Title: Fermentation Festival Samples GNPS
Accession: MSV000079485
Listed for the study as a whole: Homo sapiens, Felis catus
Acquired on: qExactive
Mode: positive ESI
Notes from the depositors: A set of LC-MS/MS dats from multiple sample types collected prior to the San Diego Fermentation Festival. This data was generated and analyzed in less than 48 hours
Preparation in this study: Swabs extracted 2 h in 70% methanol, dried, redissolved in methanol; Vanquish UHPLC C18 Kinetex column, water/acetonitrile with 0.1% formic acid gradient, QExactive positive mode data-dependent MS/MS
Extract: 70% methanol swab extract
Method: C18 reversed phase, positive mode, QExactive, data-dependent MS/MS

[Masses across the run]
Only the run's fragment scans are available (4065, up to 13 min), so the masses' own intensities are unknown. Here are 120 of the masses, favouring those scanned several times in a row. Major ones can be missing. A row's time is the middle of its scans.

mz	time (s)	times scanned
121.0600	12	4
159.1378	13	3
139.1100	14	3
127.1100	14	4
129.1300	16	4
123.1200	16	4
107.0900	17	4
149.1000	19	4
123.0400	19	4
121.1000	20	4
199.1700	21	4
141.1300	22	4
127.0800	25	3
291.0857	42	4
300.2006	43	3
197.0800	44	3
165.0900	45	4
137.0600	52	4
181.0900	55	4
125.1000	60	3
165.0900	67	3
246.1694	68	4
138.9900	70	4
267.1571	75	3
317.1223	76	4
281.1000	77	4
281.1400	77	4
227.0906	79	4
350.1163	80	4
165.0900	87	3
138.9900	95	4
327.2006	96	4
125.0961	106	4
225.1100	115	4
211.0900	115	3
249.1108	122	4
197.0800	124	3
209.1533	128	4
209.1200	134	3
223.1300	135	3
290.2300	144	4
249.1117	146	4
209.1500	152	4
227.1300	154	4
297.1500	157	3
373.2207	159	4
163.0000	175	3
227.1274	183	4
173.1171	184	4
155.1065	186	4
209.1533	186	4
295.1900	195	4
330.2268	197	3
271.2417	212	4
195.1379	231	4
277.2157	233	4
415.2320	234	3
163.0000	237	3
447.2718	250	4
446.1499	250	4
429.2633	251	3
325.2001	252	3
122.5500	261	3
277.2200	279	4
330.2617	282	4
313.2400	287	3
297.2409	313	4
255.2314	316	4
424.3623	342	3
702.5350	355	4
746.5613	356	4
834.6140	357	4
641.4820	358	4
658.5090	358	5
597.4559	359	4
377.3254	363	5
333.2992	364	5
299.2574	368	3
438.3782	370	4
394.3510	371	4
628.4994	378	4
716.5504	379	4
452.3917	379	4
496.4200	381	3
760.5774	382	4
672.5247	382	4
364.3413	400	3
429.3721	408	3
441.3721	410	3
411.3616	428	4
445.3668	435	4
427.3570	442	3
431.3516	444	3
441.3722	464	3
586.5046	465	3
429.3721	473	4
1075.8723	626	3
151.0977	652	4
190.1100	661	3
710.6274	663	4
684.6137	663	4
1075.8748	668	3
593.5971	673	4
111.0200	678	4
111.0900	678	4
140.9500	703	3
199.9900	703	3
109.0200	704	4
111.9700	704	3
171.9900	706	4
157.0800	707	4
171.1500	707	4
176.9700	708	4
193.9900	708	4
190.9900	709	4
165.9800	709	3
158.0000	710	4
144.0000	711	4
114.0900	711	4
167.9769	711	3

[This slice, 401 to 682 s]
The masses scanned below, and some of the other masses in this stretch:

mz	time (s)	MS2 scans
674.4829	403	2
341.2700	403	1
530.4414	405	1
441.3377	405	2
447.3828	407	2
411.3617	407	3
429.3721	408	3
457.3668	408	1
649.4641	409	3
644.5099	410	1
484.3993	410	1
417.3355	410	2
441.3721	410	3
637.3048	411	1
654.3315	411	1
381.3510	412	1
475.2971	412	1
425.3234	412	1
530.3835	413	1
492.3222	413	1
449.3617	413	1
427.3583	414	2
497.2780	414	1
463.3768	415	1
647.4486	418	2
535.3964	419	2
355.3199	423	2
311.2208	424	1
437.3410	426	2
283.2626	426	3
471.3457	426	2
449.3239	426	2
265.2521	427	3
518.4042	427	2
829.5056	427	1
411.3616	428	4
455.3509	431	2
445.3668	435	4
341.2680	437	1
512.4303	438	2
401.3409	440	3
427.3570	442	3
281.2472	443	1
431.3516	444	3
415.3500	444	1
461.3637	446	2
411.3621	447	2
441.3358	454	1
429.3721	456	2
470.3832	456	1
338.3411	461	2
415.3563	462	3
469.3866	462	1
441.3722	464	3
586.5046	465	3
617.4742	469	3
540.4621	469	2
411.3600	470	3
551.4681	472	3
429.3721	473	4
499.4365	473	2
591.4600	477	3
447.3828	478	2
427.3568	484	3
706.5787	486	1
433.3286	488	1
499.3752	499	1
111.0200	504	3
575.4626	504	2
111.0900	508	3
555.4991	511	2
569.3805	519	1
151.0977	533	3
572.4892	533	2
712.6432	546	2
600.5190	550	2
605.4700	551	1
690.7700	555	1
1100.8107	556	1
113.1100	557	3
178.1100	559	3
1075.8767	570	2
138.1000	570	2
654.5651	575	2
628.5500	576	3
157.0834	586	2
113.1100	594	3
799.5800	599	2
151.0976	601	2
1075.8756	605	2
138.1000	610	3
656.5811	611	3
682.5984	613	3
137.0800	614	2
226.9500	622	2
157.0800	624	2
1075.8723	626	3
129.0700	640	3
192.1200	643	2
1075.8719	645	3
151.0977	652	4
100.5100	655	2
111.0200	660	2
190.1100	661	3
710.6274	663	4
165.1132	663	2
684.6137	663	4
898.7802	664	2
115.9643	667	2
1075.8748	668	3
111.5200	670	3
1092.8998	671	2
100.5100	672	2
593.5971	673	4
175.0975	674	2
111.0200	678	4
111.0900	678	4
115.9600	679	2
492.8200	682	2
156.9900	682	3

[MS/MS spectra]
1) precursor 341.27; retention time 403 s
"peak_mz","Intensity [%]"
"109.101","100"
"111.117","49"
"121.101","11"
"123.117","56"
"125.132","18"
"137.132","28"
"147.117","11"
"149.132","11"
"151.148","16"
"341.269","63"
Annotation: Small ions: 137.132 C10H17+, 125.132 C9H17+, 123.117 C9H15+, 111.117 C8H15+, 109.101 C8H13+.

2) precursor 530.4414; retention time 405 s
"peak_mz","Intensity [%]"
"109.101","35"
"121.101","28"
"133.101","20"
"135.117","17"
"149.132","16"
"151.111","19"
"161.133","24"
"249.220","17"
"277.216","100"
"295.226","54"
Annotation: Small ions: 161.133 C12H17+, 151.111 C10H15O+, 135.117 C10H15+, 133.101 C10H13+, 109.101 C8H13+.

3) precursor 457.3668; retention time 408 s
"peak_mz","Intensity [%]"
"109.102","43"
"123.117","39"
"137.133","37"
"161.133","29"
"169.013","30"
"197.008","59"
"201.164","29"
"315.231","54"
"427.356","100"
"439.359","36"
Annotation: Small ions: 161.133 C12H17+, 137.133 C10H17+, 123.117 C9H15+, 109.102 C8H13+.

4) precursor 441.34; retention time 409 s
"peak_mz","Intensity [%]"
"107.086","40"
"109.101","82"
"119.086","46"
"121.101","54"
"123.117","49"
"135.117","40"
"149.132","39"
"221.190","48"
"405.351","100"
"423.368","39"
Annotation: Ion formula probably C25H46NO5+. The selected precursor is its M+1 isotope peak.

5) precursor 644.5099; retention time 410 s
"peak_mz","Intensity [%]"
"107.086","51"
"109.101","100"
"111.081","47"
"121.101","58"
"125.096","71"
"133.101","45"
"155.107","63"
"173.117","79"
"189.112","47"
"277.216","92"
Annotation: Small ions: 173.117 C9H17O3+, 155.107 C9H15O2+, 125.096 C8H13O+, 109.101 C8H13+, 107.086 C8H11+.

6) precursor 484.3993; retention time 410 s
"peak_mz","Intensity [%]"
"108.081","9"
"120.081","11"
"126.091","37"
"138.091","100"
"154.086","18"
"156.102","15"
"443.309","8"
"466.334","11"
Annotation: Small ions: 156.102 C8H14NO2+, 154.086 C8H12NO2+, 138.091 C8H12NO+, 126.091 C7H12NO+, 120.081 C8H10N+.

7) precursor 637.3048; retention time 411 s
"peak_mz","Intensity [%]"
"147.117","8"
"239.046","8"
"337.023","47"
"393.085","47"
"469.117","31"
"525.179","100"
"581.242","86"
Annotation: Small ions: 147.117 C11H15+.

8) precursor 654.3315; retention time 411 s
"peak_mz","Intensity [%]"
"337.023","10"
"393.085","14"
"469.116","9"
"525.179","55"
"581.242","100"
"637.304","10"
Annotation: No confident match or formula.

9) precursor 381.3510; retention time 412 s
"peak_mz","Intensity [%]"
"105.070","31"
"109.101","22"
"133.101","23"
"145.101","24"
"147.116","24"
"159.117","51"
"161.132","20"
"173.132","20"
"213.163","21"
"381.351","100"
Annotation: Small ions: 159.117 C12H15+, 147.116 C11H15+, 145.101 C11H13+, 133.101 C10H13+, 105.070 C8H9+.

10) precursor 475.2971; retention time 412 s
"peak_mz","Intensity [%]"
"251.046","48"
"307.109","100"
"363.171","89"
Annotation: Not annotated.

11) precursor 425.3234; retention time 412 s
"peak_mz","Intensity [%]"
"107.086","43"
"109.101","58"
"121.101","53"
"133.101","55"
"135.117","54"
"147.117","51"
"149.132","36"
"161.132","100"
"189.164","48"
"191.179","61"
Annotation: Small ions: 161.132 C12H17+, 147.117 C11H15+, 135.117 C10H15+, 133.101 C10H13+, 109.101 C8H13+.

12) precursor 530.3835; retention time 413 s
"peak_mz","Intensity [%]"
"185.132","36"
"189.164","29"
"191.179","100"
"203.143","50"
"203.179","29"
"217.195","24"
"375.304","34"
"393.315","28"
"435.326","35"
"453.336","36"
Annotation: No annotation.

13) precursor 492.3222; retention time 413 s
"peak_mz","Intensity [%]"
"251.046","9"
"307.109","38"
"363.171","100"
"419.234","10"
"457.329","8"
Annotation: Not annotated.

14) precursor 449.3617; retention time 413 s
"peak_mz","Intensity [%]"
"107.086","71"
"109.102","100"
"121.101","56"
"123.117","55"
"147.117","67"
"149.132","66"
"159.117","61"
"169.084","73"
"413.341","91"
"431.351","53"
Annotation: Small ions: 159.117 C12H15+, 149.132 C11H17+, 147.117 C11H15+, 109.102 C8H13+, 107.086 C8H11+.

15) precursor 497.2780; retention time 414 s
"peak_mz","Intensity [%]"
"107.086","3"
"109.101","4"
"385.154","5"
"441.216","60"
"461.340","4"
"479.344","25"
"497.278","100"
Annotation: Small ions: 109.101 C8H13+.

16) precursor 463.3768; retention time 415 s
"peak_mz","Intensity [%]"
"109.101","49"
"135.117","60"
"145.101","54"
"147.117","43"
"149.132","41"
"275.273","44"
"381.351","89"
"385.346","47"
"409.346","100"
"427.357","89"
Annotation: Small ions: 149.132 C11H17+, 147.117 C11H15+, 145.101 C11H13+, 135.117 C10H15+, 109.101 C8H13+.

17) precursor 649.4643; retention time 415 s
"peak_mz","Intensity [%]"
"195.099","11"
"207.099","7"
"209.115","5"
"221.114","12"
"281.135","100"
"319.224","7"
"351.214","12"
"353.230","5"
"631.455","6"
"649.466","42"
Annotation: Unassigned.

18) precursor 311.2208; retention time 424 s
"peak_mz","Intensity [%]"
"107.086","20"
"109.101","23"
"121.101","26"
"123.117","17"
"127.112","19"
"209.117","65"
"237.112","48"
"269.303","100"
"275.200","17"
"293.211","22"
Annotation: Small ions: 127.112 C8H15O+, 123.117 C9H15+, 109.101 C8H13+, 107.086 C8H11+.

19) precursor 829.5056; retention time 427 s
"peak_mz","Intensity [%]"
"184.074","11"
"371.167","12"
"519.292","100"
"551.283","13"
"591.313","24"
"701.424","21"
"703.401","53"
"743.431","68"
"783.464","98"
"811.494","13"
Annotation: No confident match or formula.

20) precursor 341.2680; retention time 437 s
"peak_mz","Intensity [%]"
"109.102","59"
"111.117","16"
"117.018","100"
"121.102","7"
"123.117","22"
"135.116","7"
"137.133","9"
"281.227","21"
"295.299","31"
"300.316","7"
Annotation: Small ions: 137.133 C10H17+, 123.117 C9H15+, 117.018 C4H5O4+, 111.117 C8H15+, 109.102 C8H13+.

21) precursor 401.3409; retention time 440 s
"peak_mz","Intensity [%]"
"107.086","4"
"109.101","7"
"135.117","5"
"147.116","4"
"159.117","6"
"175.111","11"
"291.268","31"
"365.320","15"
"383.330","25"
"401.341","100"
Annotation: Formula only (level 4): C27H44O2, [M+H]+.

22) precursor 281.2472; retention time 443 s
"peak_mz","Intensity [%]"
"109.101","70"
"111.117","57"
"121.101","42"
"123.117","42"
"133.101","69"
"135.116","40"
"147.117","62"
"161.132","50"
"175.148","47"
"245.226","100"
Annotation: Level 3: C18H32O2 | [M+H]+ | FA 18:2 or isomer.

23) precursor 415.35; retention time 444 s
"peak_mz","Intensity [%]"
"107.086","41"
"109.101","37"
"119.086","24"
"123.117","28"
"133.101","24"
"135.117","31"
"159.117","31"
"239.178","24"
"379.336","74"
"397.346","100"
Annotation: Small ions: 159.117 C12H15+, 135.117 C10H15+, 123.117 C9H15+, 109.101 C8H13+, 107.086 C8H11+.

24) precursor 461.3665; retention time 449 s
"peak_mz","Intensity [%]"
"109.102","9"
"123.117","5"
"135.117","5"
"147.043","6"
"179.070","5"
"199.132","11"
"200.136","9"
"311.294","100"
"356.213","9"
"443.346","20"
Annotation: Small ions: 123.117 C9H15+, 109.102 C8H13+.

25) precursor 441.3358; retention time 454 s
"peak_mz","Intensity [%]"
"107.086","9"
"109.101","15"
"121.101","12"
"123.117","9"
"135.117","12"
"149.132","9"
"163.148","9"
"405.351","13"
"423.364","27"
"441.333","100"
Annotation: Small ions: 163.148 C12H19+, 149.132 C11H17+, 135.117 C10H15+, 123.117 C9H15+, 109.101 C8H13+.

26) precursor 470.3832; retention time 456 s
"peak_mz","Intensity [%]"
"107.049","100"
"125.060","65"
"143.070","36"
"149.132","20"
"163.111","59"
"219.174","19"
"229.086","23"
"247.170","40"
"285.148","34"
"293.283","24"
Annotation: Small ions: 163.111 C11H15O+, 149.132 C11H17+, 143.070 C7H11O3+, 125.060 C7H9O2+, 107.049 C7H7O+.

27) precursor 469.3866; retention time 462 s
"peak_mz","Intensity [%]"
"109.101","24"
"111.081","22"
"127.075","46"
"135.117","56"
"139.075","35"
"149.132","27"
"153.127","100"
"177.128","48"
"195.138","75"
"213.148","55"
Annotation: Small ions: 153.127 C10H17O+, 149.132 C11H17+, 135.117 C10H15+, 127.075 C7H11O2+, 109.101 C8H13+.

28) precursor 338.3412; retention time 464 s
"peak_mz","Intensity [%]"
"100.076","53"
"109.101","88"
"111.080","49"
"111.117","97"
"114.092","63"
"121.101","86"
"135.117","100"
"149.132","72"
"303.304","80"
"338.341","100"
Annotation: FA 22:1 amide, C22H43NO, [M+H]+ (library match).

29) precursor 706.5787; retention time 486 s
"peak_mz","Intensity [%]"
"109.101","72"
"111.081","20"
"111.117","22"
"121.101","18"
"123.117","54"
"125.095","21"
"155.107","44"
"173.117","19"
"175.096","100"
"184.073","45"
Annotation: Small ions: 155.107 C9H15O2+, 123.117 C9H15+, 111.117 C8H15+, 111.081 C7H11O+, 109.101 C8H13+.

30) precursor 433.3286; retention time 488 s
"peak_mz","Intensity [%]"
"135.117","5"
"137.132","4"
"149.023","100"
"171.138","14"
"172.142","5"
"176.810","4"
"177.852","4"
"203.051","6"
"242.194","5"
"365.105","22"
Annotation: Small ions: 171.138 C10H19O2+, 135.117 C10H15+.

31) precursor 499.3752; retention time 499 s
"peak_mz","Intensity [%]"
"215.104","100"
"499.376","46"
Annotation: Unknown.

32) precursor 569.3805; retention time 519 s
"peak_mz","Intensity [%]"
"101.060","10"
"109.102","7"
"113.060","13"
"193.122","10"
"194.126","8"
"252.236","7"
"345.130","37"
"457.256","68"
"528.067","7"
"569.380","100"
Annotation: Small ions: 113.060 C6H9O2+, 109.102 C8H13+, 101.060 C5H9O2+.

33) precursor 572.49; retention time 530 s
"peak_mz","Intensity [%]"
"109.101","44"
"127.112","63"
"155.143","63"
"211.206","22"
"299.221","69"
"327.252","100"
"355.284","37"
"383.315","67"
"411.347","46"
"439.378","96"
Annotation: triacylglycerol; TG 30:0; C33H62O6; [M+NH4]+.

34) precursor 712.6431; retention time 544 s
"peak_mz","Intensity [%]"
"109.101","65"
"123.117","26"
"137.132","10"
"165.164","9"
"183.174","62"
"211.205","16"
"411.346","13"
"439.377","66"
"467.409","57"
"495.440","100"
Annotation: [M+NH4]+ of TG 40:0, C43H82O6 (rule-based lipid annotation).

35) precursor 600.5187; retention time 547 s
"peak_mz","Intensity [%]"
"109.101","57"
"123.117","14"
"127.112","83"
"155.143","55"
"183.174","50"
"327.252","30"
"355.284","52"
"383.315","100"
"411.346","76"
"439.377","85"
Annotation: Level 3: TG 32:0 | C35H66O6 | [M+NH4]+.

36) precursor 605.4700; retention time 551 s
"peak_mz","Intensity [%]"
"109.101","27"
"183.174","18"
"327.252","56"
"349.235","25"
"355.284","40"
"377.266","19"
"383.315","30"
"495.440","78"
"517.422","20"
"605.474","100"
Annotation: Small ions: 109.101 C8H13+.

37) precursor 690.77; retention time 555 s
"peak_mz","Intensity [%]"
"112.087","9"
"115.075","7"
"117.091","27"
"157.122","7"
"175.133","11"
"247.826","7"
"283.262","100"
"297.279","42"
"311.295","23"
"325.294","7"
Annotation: Small ions: 157.122 C9H17O2+, 117.091 C6H13O2+, 115.075 C6H11O2+.

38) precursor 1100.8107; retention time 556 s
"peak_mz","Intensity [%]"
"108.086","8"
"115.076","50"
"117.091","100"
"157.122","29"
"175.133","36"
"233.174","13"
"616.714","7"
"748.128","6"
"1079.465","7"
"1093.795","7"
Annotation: Small ions: 157.122 C9H17O2+, 117.091 C6H13O2+, 115.076 C6H11O2+.

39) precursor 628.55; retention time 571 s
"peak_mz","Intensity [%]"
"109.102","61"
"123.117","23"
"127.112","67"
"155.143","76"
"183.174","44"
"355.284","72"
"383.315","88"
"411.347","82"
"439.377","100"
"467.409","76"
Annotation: Lipid: TG 34:0 (C37H70O6, [M+NH4]+).

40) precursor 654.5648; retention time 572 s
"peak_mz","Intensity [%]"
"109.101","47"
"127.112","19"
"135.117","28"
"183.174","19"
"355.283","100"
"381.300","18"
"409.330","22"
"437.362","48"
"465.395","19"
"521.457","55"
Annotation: triacylglycerol; TG 36:1; C39H72O6; [M+NH4]+.

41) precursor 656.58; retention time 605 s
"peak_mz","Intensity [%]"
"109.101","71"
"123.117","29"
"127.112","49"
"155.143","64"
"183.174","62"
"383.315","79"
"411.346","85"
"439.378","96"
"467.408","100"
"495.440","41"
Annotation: triacylglycerol; TG 36:0; C39H74O6; [M+NH4]+. Sum composition; the individual chains are not resolved.

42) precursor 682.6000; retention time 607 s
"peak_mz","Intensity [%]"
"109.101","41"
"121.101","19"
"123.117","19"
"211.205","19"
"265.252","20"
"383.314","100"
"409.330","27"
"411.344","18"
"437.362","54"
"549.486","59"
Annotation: Level 3: TG 38:1 | C41H76O6 | [M+NH4]+.

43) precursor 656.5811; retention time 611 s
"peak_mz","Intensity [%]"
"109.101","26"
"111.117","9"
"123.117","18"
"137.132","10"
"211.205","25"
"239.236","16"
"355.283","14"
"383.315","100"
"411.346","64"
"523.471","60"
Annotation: Level 3: TG 36:0 | C39H74O6 | [M+NH4]+.

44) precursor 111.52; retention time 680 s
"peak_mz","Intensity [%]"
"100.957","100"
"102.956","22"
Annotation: Reads as inorganic or metal-containing ion. A better scan would help confirm this.

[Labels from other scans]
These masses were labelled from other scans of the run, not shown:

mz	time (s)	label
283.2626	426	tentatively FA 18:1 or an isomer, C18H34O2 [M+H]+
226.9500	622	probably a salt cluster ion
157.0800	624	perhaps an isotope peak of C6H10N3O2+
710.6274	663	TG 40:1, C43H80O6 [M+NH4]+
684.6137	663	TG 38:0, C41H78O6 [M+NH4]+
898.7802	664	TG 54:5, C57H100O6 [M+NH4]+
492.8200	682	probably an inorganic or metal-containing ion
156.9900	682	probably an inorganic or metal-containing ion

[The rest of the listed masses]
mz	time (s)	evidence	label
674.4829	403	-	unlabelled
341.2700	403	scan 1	unlabelled
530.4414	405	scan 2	unlabelled
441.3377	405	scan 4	perhaps an isotope peak of C25H46NO5+
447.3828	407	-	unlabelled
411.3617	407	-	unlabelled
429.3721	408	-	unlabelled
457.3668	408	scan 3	unlabelled
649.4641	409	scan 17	unlabelled
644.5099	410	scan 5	unlabelled
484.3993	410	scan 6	unlabelled
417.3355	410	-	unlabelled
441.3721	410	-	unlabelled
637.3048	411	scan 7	unlabelled
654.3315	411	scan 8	unlabelled
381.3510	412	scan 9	unlabelled
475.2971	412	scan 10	unlabelled
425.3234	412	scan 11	unlabelled
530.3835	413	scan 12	unlabelled
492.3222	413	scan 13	unlabelled
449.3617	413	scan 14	unlabelled
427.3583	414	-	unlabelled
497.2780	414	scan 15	unlabelled
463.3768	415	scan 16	unlabelled
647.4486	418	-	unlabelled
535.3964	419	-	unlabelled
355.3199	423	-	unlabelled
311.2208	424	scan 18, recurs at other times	unlabelled (perhaps background, or a peak's tail)
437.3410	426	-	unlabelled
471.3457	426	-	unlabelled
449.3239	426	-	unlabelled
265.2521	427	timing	probably [M+H-H2O]+ of the molecule that gives 283.2626 (tentatively FA 18:1 or an isomer)
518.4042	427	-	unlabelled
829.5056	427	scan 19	unlabelled
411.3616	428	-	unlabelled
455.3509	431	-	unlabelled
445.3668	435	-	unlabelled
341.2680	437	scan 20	unlabelled
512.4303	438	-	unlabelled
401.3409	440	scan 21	probably C27H44O2 [M+H]+
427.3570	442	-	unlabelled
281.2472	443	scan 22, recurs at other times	tentatively FA 18:2 or an isomer, C18H32O2 [M+H]+ (perhaps background, or a peak's tail)
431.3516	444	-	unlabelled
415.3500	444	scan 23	unlabelled
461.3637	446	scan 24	unlabelled
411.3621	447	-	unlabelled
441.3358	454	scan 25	unlabelled
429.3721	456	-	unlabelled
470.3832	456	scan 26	unlabelled
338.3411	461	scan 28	putatively FA 22:1 amide, C22H43NO [M+H]+, usually a lab contaminant
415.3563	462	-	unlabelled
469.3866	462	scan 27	unlabelled
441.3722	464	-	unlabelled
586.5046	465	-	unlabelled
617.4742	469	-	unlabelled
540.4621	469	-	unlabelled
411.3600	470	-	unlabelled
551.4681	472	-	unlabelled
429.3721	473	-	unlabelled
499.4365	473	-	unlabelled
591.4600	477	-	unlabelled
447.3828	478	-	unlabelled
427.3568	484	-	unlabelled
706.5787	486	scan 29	unlabelled
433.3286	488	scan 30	unlabelled
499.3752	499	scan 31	unlabelled
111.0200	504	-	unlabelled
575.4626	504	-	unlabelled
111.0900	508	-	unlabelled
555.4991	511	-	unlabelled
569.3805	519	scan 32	unlabelled
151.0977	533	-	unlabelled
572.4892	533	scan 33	TG 30:0, C33H62O6 [M+NH4]+
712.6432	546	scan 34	TG 40:0, C43H82O6 [M+NH4]+
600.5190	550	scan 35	TG 32:0, C35H66O6 [M+NH4]+
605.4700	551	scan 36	unlabelled
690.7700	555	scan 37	unlabelled
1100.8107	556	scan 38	unlabelled
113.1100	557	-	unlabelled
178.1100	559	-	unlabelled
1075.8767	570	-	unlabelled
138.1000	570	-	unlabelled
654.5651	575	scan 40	TG 36:1, C39H72O6 [M+NH4]+
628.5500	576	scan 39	TG 34:0, C37H70O6 [M+NH4]+
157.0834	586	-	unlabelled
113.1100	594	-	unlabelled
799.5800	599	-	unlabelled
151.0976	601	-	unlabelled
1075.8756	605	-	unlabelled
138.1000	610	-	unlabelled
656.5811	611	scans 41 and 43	TG 36:0, C39H74O6 [M+NH4]+
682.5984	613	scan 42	TG 38:1, C41H76O6 [M+NH4]+
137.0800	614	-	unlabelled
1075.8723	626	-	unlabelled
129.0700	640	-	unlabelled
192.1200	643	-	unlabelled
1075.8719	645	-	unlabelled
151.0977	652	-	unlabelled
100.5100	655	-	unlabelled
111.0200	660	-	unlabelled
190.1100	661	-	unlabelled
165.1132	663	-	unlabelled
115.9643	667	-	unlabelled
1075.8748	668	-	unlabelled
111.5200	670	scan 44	probably an inorganic or metal-containing ion
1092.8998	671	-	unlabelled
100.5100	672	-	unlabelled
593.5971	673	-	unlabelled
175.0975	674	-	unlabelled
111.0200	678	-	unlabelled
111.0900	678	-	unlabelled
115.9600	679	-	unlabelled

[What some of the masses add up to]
- At 426 s, 2 masses probably come from one molecule, tentatively FA 18:1 or an isomer (C18H34O2): 283.2626 [M+H]+ and 265.2521 [M+H-H2O]+.